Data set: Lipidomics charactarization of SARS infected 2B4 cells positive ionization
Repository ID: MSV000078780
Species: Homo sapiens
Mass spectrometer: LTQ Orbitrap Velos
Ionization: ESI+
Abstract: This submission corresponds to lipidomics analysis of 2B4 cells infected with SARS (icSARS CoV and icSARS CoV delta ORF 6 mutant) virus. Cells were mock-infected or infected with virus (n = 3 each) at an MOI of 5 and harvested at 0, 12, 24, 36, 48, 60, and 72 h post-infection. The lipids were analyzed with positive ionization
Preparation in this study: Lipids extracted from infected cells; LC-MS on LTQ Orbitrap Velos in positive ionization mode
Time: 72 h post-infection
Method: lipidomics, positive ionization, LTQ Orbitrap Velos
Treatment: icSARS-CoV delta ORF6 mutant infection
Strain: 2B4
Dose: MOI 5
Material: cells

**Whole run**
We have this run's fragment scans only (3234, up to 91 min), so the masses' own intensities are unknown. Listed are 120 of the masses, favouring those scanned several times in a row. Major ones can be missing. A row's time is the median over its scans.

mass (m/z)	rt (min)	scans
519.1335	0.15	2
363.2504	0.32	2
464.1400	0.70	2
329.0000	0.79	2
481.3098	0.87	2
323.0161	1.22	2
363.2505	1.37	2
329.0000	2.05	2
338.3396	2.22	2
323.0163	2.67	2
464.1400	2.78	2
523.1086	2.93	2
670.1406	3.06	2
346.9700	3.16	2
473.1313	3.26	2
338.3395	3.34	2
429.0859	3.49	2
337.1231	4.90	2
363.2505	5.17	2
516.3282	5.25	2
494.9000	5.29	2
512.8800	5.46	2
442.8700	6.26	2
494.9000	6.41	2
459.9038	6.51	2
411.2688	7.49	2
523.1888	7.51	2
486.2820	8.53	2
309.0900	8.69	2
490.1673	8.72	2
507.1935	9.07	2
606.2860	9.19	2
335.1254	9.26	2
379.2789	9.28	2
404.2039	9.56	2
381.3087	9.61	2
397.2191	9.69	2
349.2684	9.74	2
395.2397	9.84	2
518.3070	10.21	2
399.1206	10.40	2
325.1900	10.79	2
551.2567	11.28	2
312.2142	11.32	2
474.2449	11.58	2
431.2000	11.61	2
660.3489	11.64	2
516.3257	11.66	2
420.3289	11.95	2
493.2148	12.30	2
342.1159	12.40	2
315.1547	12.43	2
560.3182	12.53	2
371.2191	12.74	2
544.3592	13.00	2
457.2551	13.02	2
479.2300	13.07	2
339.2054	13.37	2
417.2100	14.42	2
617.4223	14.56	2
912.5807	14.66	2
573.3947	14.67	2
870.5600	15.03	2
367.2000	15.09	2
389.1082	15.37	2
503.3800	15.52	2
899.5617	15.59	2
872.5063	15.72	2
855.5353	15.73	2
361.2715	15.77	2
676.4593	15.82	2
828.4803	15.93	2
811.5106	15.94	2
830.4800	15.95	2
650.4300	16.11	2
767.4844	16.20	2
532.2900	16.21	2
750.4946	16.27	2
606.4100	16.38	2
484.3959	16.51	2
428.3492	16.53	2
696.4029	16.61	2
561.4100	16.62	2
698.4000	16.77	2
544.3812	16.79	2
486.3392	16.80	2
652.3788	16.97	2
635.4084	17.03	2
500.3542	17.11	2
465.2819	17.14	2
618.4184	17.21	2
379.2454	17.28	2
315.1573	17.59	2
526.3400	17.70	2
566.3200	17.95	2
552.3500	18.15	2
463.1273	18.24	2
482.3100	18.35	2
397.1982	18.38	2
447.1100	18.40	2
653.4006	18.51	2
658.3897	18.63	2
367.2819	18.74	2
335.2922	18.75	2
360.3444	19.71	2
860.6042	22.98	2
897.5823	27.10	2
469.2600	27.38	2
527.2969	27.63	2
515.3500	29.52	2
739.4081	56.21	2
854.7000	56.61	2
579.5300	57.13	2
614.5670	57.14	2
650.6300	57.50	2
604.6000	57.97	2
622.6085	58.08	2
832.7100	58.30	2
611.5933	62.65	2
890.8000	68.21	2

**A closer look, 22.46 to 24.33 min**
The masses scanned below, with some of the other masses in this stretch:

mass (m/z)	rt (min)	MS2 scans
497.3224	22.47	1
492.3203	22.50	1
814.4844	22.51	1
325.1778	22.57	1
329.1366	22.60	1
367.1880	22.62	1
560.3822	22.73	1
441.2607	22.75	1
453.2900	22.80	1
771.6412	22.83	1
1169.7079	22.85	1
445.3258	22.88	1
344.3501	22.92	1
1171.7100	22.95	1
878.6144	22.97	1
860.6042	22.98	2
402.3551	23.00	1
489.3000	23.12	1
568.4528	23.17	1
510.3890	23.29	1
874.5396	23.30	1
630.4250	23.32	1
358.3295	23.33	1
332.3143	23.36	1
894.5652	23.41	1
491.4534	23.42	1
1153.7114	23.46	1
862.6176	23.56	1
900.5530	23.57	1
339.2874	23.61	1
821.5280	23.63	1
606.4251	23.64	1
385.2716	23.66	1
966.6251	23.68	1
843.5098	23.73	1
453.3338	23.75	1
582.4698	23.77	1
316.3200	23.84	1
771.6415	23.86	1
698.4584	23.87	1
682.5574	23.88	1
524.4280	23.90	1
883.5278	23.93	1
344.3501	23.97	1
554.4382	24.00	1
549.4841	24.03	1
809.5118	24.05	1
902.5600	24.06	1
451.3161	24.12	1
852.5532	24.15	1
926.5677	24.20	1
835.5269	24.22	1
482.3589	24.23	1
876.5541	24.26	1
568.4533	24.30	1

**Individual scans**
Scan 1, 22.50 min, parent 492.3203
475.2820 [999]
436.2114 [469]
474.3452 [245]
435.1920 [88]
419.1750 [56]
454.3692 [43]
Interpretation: Best ion formula, uncertain: C28H47NO4P+. Another ion of the same compound would help confirm this.

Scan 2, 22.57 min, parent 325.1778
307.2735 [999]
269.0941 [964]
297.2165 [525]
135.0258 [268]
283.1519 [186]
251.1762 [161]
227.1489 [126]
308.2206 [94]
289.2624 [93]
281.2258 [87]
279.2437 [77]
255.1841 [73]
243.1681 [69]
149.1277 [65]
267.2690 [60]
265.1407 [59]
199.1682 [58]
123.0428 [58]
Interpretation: Best ion formula, uncertain: C21H25O3+. A better scan would help confirm this. Some main peaks are unassigned, so the spectrum may be mixed.

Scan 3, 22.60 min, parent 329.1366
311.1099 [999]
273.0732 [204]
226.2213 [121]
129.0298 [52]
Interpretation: Best ion formula, uncertain: C19H21O5+. A better scan would help confirm this. Some main peaks are unassigned, so the spectrum may be mixed.

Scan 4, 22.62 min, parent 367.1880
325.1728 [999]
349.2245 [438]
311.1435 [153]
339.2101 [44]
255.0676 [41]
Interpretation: Best ion formula, uncertain: C23H27O4+. A better scan would help confirm this. Some main peaks are unassigned, so the spectrum may be mixed.

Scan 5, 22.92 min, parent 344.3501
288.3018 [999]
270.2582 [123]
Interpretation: Ion formula C21H46NO2+; adduct and structure open. A better scan would help confirm this.

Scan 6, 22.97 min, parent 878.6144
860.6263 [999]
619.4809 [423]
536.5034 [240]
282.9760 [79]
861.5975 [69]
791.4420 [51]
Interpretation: Best ion formula, uncertain: C46H88NO14+. Another ion of the same compound would help confirm this. Some main peaks are unassigned, so the spectrum may be mixed.

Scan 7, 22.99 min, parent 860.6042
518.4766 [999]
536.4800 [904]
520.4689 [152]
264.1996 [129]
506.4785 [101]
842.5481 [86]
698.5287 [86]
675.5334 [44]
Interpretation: A weak lead: Hex2Cer 34:2;O2, C46H85NO13, [M+H]+. A better scan would help confirm this.
Assigned peaks:
  518.4766 = C30H64NO5+
  520.4689 = C33H62NO3+
  675.5334 = C38H75O9+
  698.5287 = C43H72NO6+

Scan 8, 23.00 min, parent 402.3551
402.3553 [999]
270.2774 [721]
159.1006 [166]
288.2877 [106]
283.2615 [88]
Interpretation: Best ion formula, uncertain: C23H48NO4+.
Assigned peaks:
  159.1006 = C8H15O3+
  270.2774 = C17H36NO+
  283.2615 = C18H35O2+
  288.2877 = C17H38NO2+
  402.3553 = C23H48NO4+ precursor

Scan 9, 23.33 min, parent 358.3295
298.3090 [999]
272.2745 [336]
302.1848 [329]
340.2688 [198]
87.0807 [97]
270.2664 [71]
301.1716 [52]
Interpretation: Best ion formula, uncertain: C21H44NO3+.
Assigned peaks:
  87.0807 = C5H11O+
  298.3090 = C19H40NO+ loss of C2H4O2

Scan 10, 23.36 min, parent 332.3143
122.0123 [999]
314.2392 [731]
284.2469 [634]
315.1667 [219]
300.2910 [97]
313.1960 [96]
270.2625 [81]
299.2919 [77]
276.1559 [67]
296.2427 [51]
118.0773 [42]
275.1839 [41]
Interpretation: Best ion formula, uncertain: C19H42NO3+. A better scan would help confirm this.

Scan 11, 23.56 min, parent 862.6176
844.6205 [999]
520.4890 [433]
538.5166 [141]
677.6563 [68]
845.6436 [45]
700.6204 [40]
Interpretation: A weak lead: Hex2Cer 34:1;O2, C46H87NO13, [M+H]+. A better scan would help confirm this.
Assigned peaks:
  538.5166 = C34H68NO3+
  844.6205 = C46H86NO12+ loss of H2O

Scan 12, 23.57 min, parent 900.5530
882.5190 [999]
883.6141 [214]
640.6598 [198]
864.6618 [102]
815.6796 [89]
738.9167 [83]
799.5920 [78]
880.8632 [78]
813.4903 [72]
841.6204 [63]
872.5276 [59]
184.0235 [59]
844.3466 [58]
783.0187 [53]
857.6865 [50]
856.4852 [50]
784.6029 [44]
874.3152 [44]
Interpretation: Best ion formula, uncertain: C47H83NO13P+. Another ion of the same compound would help confirm this.
Assigned peaks:
  184.0235 = C7H6NO5+
  813.4903 = C43H74O12P+ loss of C4H9NO
  856.4852 = C44H75NO13P+ loss of C3H8
  872.5276 = C45H79NO13P+ loss of C2H4

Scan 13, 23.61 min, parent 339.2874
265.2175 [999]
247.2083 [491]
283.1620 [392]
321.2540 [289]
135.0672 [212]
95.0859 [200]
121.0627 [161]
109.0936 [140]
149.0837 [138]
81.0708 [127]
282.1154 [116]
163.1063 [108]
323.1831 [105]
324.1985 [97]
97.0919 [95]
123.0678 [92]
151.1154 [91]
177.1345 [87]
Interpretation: Ion formula C21H39O3+; adduct and structure open. A better scan would help confirm this.

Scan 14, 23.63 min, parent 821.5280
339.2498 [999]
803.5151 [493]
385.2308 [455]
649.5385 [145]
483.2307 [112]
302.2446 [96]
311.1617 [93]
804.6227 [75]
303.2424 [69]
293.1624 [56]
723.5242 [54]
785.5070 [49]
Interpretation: Best ion formula, uncertain: C46H78O10P+.
Assigned peaks:
  339.2498 = C20H35O4+
  483.2307 = C21H40O10P+
  785.5070 = C46H74O8P+ loss of 2 H2O
  803.5151 = C46H76O9P+ loss of H2O

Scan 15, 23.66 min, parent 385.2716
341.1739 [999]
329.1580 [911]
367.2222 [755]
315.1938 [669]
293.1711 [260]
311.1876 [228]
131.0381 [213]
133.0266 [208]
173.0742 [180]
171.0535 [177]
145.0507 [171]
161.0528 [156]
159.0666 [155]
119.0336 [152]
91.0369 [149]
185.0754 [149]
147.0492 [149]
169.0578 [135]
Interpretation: Best ion formula, uncertain: C25H37O3+. Some main peaks are unassigned, so the spectrum may be mixed.

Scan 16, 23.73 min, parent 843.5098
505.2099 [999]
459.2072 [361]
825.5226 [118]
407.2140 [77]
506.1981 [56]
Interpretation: Best ion formula, uncertain: C46H77NaO10P+. A better scan would help confirm this.

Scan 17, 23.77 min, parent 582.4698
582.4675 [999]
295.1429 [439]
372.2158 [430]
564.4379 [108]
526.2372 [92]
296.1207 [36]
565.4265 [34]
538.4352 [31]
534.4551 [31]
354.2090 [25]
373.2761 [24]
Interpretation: Best ion formula, uncertain: C34H64NO6+. A better scan would help confirm this.

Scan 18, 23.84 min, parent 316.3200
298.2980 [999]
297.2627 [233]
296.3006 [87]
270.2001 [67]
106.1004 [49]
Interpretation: Best ion formula, uncertain: C19H42NO2+. A better scan would help confirm this.

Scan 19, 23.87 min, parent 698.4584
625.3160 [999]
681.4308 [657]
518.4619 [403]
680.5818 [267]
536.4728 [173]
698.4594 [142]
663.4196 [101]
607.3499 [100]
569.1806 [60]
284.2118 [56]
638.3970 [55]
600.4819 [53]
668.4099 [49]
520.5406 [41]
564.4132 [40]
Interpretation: Losses from the precursor: NH3 to 681.4308, H2O + NH3 to 663.4196. No formula scored well. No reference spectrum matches.

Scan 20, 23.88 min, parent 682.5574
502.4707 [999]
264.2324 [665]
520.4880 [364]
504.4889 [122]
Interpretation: Probably HexCer 34:1;O2, C40H77NO8, as [M+H-H2O]+. A better scan would help confirm this.
Assigned peaks:
  264.2324 = C17H30NO+
  520.4880 = C37H62N+

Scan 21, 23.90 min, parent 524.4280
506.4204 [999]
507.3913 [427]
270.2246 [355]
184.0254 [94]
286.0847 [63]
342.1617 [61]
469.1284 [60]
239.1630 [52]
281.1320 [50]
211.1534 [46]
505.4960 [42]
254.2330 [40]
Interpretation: Best ion formula, uncertain: C31H58NO5+.
Assigned peaks:
  239.1630 = C14H23O3+
  506.4204 = C31H56NO4+ loss of H2O

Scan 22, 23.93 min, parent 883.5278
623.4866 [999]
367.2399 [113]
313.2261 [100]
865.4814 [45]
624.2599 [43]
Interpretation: Probably PI 38:6, C47H79O13P, as [M+H]+. A better scan would help confirm this.

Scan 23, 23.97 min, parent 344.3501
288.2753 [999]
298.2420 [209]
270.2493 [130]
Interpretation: Best ion formula, uncertain: C21H46NO2+. A better scan would help confirm this. Some main peaks are unassigned, so the spectrum may be mixed.

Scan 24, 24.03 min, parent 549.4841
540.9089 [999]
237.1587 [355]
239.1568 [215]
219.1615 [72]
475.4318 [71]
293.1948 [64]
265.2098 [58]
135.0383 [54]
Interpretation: Best ion formula, uncertain: C35H65O4+. A better scan would help confirm this. Some main peaks are unassigned, so the spectrum may be mixed.

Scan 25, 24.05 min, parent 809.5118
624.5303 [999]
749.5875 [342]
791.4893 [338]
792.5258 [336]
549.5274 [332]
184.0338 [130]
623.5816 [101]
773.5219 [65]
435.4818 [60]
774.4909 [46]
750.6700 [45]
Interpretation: A weak lead: PI 32:1, C41H77O13P, [M+H]+. A better scan would help confirm this.
Assigned peaks:
  549.5274 = C36H69O3+

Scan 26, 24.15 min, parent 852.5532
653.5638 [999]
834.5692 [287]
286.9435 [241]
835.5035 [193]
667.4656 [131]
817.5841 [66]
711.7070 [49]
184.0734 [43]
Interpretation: Best ion formula, uncertain: C43H83NO13P+. Another ion of the same compound would help confirm this.
Assigned peaks:
  286.9435 = C5H4O12P+

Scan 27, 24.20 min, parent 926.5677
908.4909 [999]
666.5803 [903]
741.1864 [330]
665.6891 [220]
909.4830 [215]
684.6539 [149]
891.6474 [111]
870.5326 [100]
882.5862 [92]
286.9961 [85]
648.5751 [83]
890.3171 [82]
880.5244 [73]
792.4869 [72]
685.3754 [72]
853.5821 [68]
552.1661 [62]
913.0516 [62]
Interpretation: Best ion formula, uncertain: C49H85NO13P+. A better scan would help confirm this. Some main peaks are unassigned, so the spectrum may be mixed.

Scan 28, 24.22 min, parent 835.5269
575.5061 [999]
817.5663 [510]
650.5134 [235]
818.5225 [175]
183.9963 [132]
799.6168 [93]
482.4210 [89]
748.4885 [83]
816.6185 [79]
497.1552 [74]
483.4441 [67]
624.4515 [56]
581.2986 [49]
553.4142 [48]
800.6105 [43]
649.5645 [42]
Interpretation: Ion C43H80O13P+, likely [M+H]+ of C43H79O13P; structure open. Likely class: Glycerophospholipids.
Assigned peaks:
  483.4441 = C30H59O4+
  553.4142 = C29H62O7P+
  575.5061 = C37H67O4+

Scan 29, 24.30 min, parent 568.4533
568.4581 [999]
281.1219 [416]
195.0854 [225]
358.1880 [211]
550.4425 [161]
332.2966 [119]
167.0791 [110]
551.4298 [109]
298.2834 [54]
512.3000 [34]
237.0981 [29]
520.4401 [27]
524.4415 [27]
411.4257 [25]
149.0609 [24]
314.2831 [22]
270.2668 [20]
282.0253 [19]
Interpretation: Best ion formula, uncertain: C33H62NO6+. A better scan would help confirm this.
Assigned peaks:
  149.0609 = C9H9O2+
  195.0854 = C7H15O6+
  332.2966 = C22H38NO+
  550.4425 = C33H60NO5+ loss of H2O
  551.4298 = C33H59O6+ loss of NH3
  568.4581 = C33H62NO6+ precursor

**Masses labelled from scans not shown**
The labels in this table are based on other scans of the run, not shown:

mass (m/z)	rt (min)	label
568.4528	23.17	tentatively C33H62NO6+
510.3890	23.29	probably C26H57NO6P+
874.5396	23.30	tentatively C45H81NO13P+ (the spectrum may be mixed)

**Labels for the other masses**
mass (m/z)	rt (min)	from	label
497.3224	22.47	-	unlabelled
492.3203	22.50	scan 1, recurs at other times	tentatively C28H47NO4P+ (perhaps background, or a peak's tail)
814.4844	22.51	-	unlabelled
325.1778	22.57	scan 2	tentatively C21H25O3+ (the spectrum may be mixed)
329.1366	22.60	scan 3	tentatively C19H21O5+ (the spectrum may be mixed)
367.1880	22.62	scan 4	tentatively C23H27O4+ (the spectrum may be mixed)
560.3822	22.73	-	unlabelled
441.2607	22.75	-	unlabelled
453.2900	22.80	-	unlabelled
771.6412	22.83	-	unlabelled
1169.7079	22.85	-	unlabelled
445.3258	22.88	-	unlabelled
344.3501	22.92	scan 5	probably C21H46NO2+
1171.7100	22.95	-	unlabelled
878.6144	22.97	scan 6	tentatively C46H88NO14+ (the spectrum may be mixed)
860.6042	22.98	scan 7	tentatively Hex2Cer 34:2;O2, C46H85NO13 [M+H]+
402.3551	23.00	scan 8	tentatively C23H48NO4+
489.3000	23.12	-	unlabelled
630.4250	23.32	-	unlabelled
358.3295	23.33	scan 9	tentatively C21H44NO3+
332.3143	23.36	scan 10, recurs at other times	tentatively C19H42NO3+ (perhaps background, or a peak's tail)
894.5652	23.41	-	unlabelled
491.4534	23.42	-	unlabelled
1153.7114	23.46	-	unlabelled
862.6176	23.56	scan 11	tentatively Hex2Cer 34:1;O2, C46H87NO13 [M+H]+
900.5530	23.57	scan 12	tentatively C47H83NO13P+
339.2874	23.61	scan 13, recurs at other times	probably C21H39O3+ (perhaps background, or a peak's tail)
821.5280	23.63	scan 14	tentatively C46H78O10P+
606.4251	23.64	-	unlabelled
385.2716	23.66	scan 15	tentatively C25H37O3+ (the spectrum may be mixed)
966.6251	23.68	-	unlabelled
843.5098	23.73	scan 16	tentatively C46H77NaO10P+
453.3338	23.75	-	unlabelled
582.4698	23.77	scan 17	tentatively C34H64NO6+
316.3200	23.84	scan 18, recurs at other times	tentatively C19H42NO2+ (perhaps background, or a peak's tail)
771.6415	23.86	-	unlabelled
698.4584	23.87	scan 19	unlabelled
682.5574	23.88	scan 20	likely HexCer 34:1;O2, C40H77NO8 [M+H-H2O]+
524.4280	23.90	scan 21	tentatively C31H58NO5+
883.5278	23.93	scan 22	likely PI 38:6, C47H79O13P [M+H]+
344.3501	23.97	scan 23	tentatively C21H46NO2+ (the spectrum may be mixed)
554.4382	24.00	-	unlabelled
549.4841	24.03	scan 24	tentatively C35H65O4+ (the spectrum may be mixed)
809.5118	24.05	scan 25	tentatively PI 32:1, C41H77O13P [M+H]+
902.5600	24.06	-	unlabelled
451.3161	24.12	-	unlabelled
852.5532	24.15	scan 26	tentatively C43H83NO13P+
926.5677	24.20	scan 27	tentatively C49H85NO13P+ (the spectrum may be mixed)
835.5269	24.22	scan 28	probably C43H79O13P [M+H]+
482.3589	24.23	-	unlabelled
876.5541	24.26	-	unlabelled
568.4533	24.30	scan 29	tentatively C33H62NO6+